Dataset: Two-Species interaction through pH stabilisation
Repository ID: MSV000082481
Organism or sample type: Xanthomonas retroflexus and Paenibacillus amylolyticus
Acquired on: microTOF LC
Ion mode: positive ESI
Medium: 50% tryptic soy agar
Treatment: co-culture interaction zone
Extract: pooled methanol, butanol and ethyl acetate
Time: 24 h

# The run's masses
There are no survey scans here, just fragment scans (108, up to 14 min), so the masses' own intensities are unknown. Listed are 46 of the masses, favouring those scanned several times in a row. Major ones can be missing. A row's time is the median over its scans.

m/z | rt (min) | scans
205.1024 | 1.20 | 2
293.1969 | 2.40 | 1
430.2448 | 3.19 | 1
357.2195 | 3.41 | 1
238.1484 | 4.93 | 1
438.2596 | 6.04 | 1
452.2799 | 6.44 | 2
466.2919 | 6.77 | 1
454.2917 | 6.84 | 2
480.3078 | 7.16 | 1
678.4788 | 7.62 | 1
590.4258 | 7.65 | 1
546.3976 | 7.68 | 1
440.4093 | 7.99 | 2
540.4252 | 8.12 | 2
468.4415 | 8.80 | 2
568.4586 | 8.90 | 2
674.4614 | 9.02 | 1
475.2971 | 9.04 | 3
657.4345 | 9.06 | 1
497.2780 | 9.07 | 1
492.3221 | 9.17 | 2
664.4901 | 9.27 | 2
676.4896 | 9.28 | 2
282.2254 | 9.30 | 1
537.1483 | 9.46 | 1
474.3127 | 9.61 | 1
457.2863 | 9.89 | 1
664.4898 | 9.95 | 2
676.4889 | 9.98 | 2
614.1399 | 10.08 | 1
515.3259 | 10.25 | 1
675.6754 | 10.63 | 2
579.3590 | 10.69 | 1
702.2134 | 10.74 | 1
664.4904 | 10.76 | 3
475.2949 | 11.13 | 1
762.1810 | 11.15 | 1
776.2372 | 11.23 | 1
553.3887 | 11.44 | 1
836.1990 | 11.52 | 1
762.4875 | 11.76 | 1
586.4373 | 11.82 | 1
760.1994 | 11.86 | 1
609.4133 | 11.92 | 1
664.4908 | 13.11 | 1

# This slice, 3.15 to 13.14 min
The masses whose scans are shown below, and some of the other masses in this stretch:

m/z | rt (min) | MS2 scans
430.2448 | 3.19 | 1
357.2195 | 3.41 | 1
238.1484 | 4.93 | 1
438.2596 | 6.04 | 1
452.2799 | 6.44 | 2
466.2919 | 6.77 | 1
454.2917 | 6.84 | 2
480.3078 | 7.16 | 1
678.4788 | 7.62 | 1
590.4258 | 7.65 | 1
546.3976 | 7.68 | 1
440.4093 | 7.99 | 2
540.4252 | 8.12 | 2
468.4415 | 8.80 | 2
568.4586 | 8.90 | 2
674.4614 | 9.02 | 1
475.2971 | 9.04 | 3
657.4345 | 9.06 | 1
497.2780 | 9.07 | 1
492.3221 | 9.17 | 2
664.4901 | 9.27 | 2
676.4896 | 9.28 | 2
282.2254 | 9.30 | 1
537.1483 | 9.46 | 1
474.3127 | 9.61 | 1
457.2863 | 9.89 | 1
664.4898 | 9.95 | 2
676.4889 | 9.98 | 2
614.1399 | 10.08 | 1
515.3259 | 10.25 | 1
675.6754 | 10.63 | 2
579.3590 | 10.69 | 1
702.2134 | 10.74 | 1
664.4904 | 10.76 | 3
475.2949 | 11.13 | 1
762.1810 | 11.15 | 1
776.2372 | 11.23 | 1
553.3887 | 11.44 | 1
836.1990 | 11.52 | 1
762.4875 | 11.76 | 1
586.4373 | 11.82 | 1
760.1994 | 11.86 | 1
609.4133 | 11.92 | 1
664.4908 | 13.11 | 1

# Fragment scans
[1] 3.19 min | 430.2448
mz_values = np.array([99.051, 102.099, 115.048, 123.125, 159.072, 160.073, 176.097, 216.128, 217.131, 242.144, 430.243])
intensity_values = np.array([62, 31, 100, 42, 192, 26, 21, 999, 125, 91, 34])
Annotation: Ion formula C21H36NO8+; adduct and structure open. A better scan would help confirm this. Some main peaks are unassigned, so the spectrum may be mixed.

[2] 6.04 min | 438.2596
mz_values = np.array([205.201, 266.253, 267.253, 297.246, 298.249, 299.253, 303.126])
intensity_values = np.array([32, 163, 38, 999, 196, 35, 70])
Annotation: Ion formula C20H41NO7P+; adduct and structure open. Estimated probability 0.92. Class: Glycerophospholipids. A better scan would help confirm this.
Assigned peaks:
  297.246: C18H33O3+

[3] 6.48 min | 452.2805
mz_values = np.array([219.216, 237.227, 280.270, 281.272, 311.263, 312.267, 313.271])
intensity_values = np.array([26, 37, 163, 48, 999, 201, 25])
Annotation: Tentative composition C21H43NO7P+. A better scan would help confirm this. Estimated probability 0.89.
Assigned peaks:
  311.263: C19H35O3+

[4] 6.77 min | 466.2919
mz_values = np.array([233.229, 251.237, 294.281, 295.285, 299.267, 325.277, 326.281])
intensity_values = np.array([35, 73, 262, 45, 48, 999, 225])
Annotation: Tentatively the lipid LPE 17:1 (C22H44NO7P, [M+H]+). Estimated probability 0.53.
Assigned peaks:
  325.277: C20H37O3+
  294.281: C19H36NO+
  251.237: C17H31O+

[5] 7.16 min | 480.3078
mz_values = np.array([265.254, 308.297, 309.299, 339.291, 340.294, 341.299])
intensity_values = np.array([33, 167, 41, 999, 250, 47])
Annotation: Tentatively the lipid LPE 18:1 (C23H46NO7P, [M+H]+). A better scan would help confirm this. Estimated probability 0.53.
Assigned peaks:
  339.291: C21H39O3+
  308.297: C20H38NO+

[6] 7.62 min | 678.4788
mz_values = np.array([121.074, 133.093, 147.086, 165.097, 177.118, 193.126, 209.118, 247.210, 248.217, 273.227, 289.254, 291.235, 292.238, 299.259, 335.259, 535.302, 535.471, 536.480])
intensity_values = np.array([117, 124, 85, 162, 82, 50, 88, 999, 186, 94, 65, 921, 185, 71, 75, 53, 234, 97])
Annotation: Tentative composition C35H68NO11+. A better scan would help confirm this. Estimated probability 0.73.
Assigned peaks:
  535.471: C34H63O4+
  335.259: C21H35O3+
  299.259: C18H35O3+
  291.235: C19H31O2+
  289.254: C20H33O+
  247.210: C17H27O+
  209.118: C12H17O3+
Structure candidates for C35H64O11 [M+NH4]+, most likely first:
  CCCCCCCCCc1ccc(OCCOCCOCCOCCOCCOCCOCCOCCOCCOCCO)cc1: 17%
  CCCCCCC(C)(C)c1ccc(OCCOCCOCCOCCOCCOCCOCCOCCOCCOCCO)cc1: 10%
  not listed: 73%

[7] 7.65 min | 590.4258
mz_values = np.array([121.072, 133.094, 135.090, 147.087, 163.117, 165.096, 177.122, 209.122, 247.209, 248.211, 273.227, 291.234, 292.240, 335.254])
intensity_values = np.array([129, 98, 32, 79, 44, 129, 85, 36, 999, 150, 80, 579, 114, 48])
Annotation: Tentatively CCCCCCCCCc1ccc(OCCOCCOCCOCCOCCOCCOCCOCCO)cc1 (C31H56O9, [M+NH4]+). Estimated probability 0.64.
Assigned peaks:
  291.234: C19H31O2+
  247.209: C17H27O+
Structure candidates for C31H56O9 [M+NH4]+, most likely first:
  CCCCCCCCCc1ccc(OCCOCCOCCOCCOCCOCCOCCOCCO)cc1: 64%
  CCCCC(CCCC)c1ccc(OCCOCCOCCOCCOCCOCCOCCOCCO)cc1: 3%
  not listed: 33%

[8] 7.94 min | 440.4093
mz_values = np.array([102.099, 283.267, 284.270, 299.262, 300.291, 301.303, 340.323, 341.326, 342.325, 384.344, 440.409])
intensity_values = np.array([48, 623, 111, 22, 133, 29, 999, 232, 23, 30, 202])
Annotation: Ion C27H54NO3+, likely [M+H]+ of C27H53NO3; structure open. A better scan would help confirm this. Estimated probability 0.89.
Assigned peaks:
  440.409: C27H54NO3+ precursor
  340.323: C21H42NO2+
  300.291: C18H38NO2+
  283.267: C18H35O2+
Structure candidates for C27H53NO3 [M+H]+, most likely first:
  CCCCCCCCCCCCCCCC(=O)OCCN1C(C)(C)CC(O)CC1(C)C (in silico): 18%
  not listed: 82%

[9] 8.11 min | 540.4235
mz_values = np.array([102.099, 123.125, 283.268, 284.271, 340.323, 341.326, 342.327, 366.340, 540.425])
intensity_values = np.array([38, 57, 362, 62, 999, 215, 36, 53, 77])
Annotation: Ion C31H58NO6+, likely [M+H]+ of C31H57NO6; structure open. Estimated probability 0.80.
Assigned peaks:
  540.425: C31H58NO6+ precursor
  366.340: C23H44NO2+
  340.323: C21H42NO2+
  283.268: C18H35O2+
Structure candidates for C31H57NO6 [M+H]+, most likely first:
  CCCCCCCCCCCCCCCC(=O)OCCN1C(C)(C)CC(OC(=O)CCC(=O)O)CC1(C)C (in silico): 23%
  not listed: 77%

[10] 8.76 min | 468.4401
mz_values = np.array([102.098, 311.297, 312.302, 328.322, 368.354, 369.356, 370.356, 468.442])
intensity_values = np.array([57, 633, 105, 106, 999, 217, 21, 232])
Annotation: [M+H]+ of C29H57NO3; a weak lead is CCCCCCCCCCCCCCCCCC(=O)OCCN1C(C)(C)CC(O)CC1(C)C or something close to it. Estimated probability 0.63. Class: Fatty Acyls.
Assigned peaks:
  468.442: C29H58NO3+ precursor
  368.354: C23H46NO2+
  328.322: C20H42NO2+
  311.297: C20H39O2+

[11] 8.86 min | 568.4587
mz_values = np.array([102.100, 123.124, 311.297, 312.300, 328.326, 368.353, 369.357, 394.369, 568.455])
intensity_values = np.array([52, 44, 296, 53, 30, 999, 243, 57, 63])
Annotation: Ion C33H62NO6+, likely [M+H]+ of C33H61NO6; structure open. Estimated probability 0.84.
Assigned peaks:
  568.455: C33H62NO6+ precursor
  394.369: C25H48NO2+
  368.353: C23H46NO2+
  311.297: C20H39O2+
Structure candidates for C33H61NO6 [M+H]+, most likely first:
  CCCCCCCCCCCCCCCCCC(=O)OCCN1C(C)(C)CC(OC(=O)CCC(=O)O)CC1(C)C (in silico): 21%
  not listed: 79%

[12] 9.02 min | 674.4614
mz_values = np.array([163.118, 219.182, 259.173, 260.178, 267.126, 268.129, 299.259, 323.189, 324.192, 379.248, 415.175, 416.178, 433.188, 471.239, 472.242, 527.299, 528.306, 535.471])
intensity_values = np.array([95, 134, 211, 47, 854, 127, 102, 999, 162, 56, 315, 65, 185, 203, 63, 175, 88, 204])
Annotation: Likely CC(C)(C)c1cc(CCC(=O)OCC(CO)(CO)COC(=O)CCc2cc(C(C)(C)C)c(O)c(C(C)(C)C)c2)cc(C(C)(C)C)c1O (C39H60O8, [M+NH4]+). Estimated probability 0.76.
Assigned peaks:
  433.188: C23H29O8+
  379.248: C22H35O5+
  323.189: C18H27O5+
  299.259: C18H35O3+
  267.126: C14H19O5+
  259.173: C17H23O2+
Structure candidates for C39H60O8 [M+NH4]+, most likely first:
  CC(C)(C)c1cc(CCC(=O)OCC(CO)(CO)COC(=O)CCc2cc(C(C)(C)C)c(O)c(C(C)(C)C)c2)cc(C(C)(C)C)c1O: 76%
  not listed: 24%

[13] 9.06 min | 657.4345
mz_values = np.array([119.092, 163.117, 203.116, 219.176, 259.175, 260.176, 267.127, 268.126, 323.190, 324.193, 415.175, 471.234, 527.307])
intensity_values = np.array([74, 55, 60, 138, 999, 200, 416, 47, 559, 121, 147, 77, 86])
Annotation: Elutes with scan 12, and together they fit one molecule, C39H60O8, as [M+NH4]+ there and [M+H]+ here. The ion is then C39H61O8+.

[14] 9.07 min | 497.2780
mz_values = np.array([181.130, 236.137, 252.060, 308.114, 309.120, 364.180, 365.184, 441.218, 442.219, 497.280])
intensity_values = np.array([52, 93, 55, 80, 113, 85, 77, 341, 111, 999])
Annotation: Tentatively bis(2,4-ditert-butylphenyl) hydrogen phosphate, CC(C)(C)c1ccc(OP(=O)(O)Oc2ccc(C(C)(C)C)cc2C(C)(C)C)c(C(C)(C)C)c1 (C28H43O4P, [M+Na]+). Estimated probability 0.50. Class: Organic phosphoric acids and derivatives. This ion alone may not settle the call.
Assigned peaks:
  497.280: C28H43NaO4P+ precursor
  441.218: C24H35NaO4P+ (loss of C4H8)
  365.184: C18H31NaO4P+

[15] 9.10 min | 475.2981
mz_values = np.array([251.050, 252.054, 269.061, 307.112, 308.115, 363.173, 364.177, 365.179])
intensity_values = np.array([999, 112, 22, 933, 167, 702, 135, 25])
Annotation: Elutes with scan 14, and the two masses fit one molecule, C28H43O4P, as [M+Na]+ there and [M+H]+ here. The ion is then C28H44O4P+.
Assigned peaks:
  363.173: C20H28O4P+
  307.112: C16H20O4P+

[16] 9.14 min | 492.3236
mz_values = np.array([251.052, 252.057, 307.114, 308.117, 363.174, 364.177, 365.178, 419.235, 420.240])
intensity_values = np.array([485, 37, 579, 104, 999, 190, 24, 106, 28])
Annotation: Tentatively bis(2,4-ditert-butylphenyl) hydrogen phosphate, CC(C)(C)c1ccc(OP(=O)(O)Oc2ccc(C(C)(C)C)cc2C(C)(C)C)c(C(C)(C)C)c1 (C28H43O4P, [M+NH4]+). Estimated probability 0.63. Class: Organic phosphoric acids and derivatives.
Assigned peaks:
  419.235: C24H36O4P+ (loss of C4H11N)
  363.174: C20H28O4P+
  307.114: C16H20O4P+
Structure candidates for C28H43O4P [M+NH4]+, most likely first:
  bis(2,4-ditert-butylphenyl) hydrogen phosphate, CC(C)(C)c1ccc(OP(=O)(O)Oc2ccc(C(C)(C)C)cc2C(C)(C)C)c(C(C)(C)C)c1: 63%
  bis(2,6-ditert-butylphenyl) hydrogen phosphate, CC(C)(C)c1cccc(C(C)(C)C)c1OP(=O)(O)Oc1c(C(C)(C)C)cccc1C(C)(C)C: 4%
  bis(3,5-ditert-butylphenyl) hydrogen phosphate, CC(C)(C)c1cc(OP(=O)(O)Oc2cc(C(C)(C)C)cc(C(C)(C)C)c2)cc(C(C)(C)C)c1: 3%
  not listed: 30%

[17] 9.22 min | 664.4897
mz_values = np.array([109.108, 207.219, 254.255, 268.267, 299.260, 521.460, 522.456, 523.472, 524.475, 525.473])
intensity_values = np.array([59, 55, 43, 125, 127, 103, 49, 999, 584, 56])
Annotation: Probably PE 30:0, C35H70NO8P, as [M+H]+. A better scan would help confirm this. Estimated probability 0.77.
Assigned peaks:
  523.472: C33H63O4+
  522.456: C32H60NO4+
  521.460: C33H61O4+
  299.260: C18H35O3+
  268.267: C17H34NO+

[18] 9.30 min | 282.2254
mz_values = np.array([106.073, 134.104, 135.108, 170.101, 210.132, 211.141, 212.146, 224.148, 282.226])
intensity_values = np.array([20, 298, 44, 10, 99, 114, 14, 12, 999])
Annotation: Tentative composition C17H32NS+.

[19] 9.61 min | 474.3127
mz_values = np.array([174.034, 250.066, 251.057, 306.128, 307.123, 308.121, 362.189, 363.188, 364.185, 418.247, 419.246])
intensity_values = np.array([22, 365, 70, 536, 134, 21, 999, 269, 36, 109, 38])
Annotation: Tentative composition C28H45NO3P+. Estimated probability 0.72. Class: Benzene and substituted derivatives.
Assigned peaks:
  362.189: C20H29NO3P+
  306.128: C16H21NO3P+
Structure candidates for C28H44NO3P [M+H]+, most likely first:
  CC(C)(C)c1ccc(OP(N)(=O)Oc2ccc(C(C)(C)C)cc2C(C)(C)C)c(C(C)(C)C)c1 (in silico): 18%
  not listed: 82%

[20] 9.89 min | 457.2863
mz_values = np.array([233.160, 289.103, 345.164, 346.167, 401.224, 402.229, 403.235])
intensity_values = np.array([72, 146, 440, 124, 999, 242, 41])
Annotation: Tentative composition C28H42O3P+. Estimated probability 0.71.
Assigned peaks:
  401.224: C24H34O3P+ (loss of C4H8)
  345.164: C20H26O3P+
  289.103: C16H18O3P+
Structure candidates for C28H41O3P [M+H]+, most likely first:
  CC(C)(C)c1cc(C(C)(C)C)c2op(O)oc3c(C(C)(C)C)cc(C(C)(C)C)cc3c2c1: 27%
  not listed: 73%

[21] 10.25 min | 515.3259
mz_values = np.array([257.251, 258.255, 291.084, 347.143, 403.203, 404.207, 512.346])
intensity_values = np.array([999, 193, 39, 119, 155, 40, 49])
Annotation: Tentative composition C31H48O4P+. A better scan would help confirm this. Some main peaks are unassigned, so the spectrum may be mixed.

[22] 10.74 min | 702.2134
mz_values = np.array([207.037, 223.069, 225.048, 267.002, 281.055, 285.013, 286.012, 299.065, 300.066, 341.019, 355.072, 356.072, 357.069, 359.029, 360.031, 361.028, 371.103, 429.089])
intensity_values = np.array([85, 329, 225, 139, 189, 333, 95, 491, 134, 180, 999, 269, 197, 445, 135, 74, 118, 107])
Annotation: Likely siloxane background ion. Estimated probability 0.95.

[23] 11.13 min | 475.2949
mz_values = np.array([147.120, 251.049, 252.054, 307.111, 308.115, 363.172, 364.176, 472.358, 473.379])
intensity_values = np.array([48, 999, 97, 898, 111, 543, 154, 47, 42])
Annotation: Ion formula C28H44O4P+; adduct and structure open. Estimated probability 1.00. Class: Organic phosphoric acids and derivatives.
Assigned peaks:
  363.172: C20H28O4P+
  307.111: C16H20O4P+

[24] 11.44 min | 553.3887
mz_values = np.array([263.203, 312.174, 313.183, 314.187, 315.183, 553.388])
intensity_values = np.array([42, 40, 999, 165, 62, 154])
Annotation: Ion C30H58NaO5S+, likely [M+Na]+ of C30H58O5S; structure open. Estimated probability 0.71.
Structure candidates for C30H58O5S [M+Na]+, most likely first:
  Didodecyl 3,3'-sulphinylbispropionate, CCCCCCCCCCCCOC(=O)CC[S+]([O-])CCC(=O)OCCCCCCCCCCCC: 37%
  not listed: 63%

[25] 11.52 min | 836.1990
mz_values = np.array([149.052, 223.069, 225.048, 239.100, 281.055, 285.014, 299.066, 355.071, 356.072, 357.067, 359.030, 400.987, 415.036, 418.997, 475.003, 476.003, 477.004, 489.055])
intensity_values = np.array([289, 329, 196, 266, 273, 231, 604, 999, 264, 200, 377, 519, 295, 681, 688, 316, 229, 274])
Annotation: Likely siloxane background ion. A better scan would help confirm this. Estimated probability 0.93.

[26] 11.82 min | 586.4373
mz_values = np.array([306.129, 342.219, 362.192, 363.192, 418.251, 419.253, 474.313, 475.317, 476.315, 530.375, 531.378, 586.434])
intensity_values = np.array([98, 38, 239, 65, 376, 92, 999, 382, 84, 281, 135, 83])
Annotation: Ion C36H61NO3P+, likely [M+H]+ of C36H60NO3P; structure open. Estimated probability 0.83. Class: Benzene and substituted derivatives.
Assigned peaks:
  530.375: C32H53NO3P+ (loss of C4H8)
  474.313: C28H45NO3P+
  418.251: C24H37NO3P+
  362.192: C20H29NO3P+
Structure candidates for C36H60NO3P [M+H]+, most likely first:
  CCCCN(CCCC)P(=O)(Oc1ccc(C(C)(C)C)cc1C(C)(C)C)Oc1ccc(C(C)(C)C)cc1C(C)(C)C (in silico): 11%
  CC(C)(C)c1cc(C(C)(C)C)c(OP(N)(=O)Oc2c(C(C)(C)C)cc(C(C)(C)C)cc2C(C)(C)C)c(C(C)(C)C)c1 (in silico): 3%
  not listed: 86%

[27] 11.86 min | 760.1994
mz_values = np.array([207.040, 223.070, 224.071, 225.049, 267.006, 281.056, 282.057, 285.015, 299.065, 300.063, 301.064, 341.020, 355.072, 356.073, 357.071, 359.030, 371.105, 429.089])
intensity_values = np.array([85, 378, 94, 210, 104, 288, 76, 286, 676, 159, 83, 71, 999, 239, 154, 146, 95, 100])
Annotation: Likely siloxane background ion. A better scan would help confirm this. Estimated probability 0.70.

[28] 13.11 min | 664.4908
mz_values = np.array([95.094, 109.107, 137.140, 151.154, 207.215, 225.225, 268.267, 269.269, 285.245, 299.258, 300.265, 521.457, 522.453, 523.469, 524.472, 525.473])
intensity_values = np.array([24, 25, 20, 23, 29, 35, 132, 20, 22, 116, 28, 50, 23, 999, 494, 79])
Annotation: Tentative composition C35H71NO8P+. A better scan would help confirm this. Estimated probability 0.58.
Assigned peaks:
  299.258: C18H35O3+
  268.267: C17H34NO+

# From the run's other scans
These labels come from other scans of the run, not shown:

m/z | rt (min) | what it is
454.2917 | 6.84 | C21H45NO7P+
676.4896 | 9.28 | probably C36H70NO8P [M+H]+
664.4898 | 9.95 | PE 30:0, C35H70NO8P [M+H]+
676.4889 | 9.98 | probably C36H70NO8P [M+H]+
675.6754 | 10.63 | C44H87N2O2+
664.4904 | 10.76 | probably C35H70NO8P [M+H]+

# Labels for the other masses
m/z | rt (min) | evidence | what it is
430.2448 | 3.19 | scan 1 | probably C21H36NO8+ (the spectrum may be mixed)
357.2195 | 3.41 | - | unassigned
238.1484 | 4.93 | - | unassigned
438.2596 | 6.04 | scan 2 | probably C20H41NO7P+
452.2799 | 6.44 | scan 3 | tentatively C21H43NO7P+
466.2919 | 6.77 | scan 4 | tentatively LPE 17:1, C22H44NO7P [M+H]+
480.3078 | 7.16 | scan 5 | tentatively LPE 18:1, C23H46NO7P [M+H]+
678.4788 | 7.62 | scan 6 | tentatively C35H68NO11+
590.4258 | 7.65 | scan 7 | tentatively CCCCCCCCCc1ccc(OCCOCCOCCOCCOCCOCCOCCOCCO)cc1, C31H56O9 [M+NH4]+, usually a lab contaminant
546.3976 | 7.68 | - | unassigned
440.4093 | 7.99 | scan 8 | probably C27H53NO3 [M+H]+
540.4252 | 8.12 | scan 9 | probably C31H57NO6 [M+H]+
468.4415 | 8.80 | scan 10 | tentatively CCCCCCCCCCCCCCCCCC(=O)OCCN1C(C)(C)CC(O)CC1(C)C or an isomer, C29H57NO3 [M+H]+, usually a lab contaminant
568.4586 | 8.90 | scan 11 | probably C33H61NO6 [M+H]+
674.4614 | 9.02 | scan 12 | likely CC(C)(C)c1cc(CCC(=O)OCC(CO)(CO)COC(=O)CCc2cc(C(C)(C)C)c(O)c(C(C)(C)C)c2)cc(C(C)(C)C)c1O, C39H60O8 [M+NH4]+, usually a lab contaminant
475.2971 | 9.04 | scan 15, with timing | probably [M+H]+ of the molecule that gives 497.2780 (C28H43O4P), usually a lab contaminant
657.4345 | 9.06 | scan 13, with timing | probably [M+H]+ of the molecule that gives 674.4614 (C39H60O8), usually a lab contaminant
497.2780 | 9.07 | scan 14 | tentatively bis(2,4-ditert-butylphenyl) hydrogen phosphate, C28H43O4P [M+Na]+, usually a lab contaminant
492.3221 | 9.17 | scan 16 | tentatively bis(2,4-ditert-butylphenyl) hydrogen phosphate, C28H43O4P [M+NH4]+, usually a lab contaminant
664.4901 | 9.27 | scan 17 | likely PE 30:0, C35H70NO8P [M+H]+
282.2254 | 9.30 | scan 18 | tentatively C17H32NS+
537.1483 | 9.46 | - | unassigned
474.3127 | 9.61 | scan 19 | tentatively C28H45NO3P+
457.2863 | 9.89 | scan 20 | tentatively C28H42O3P+
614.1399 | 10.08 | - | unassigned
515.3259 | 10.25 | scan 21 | tentatively C31H48O4P+ (the spectrum may be mixed)
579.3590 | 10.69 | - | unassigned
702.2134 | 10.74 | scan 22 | probably a siloxane background ion
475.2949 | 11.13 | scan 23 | C28H44O4P+
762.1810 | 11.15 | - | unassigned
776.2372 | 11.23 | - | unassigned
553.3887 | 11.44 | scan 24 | probably C30H58O5S [M+Na]+
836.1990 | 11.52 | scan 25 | probably a siloxane background ion
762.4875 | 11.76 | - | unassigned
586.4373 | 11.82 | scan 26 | probably C36H60NO3P [M+H]+
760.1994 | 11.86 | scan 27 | probably a siloxane background ion
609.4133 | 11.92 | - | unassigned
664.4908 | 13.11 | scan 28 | tentatively C35H71NO8P+

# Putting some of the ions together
- At 9.02 min, 2 masses probably come from one molecule, likely CC(C)(C)c1cc(CCC(=O)OCC(CO)(CO)COC(=O)CCc2cc(C(C)(C)C)c(O)c(C(C)(C)C)c2)cc(C(C)(C)C)c1O (C39H60O8), usually a lab contaminant: 674.4614 [M+NH4]+ and 657.4345 [M+H]+.
- At 9.07 min, 2 masses probably come from one molecule, tentatively bis(2,4-ditert-butylphenyl) hydrogen phosphate (C28H43O4P), usually a lab contaminant: 497.2780 [M+Na]+ and 475.2971 [M+H]+.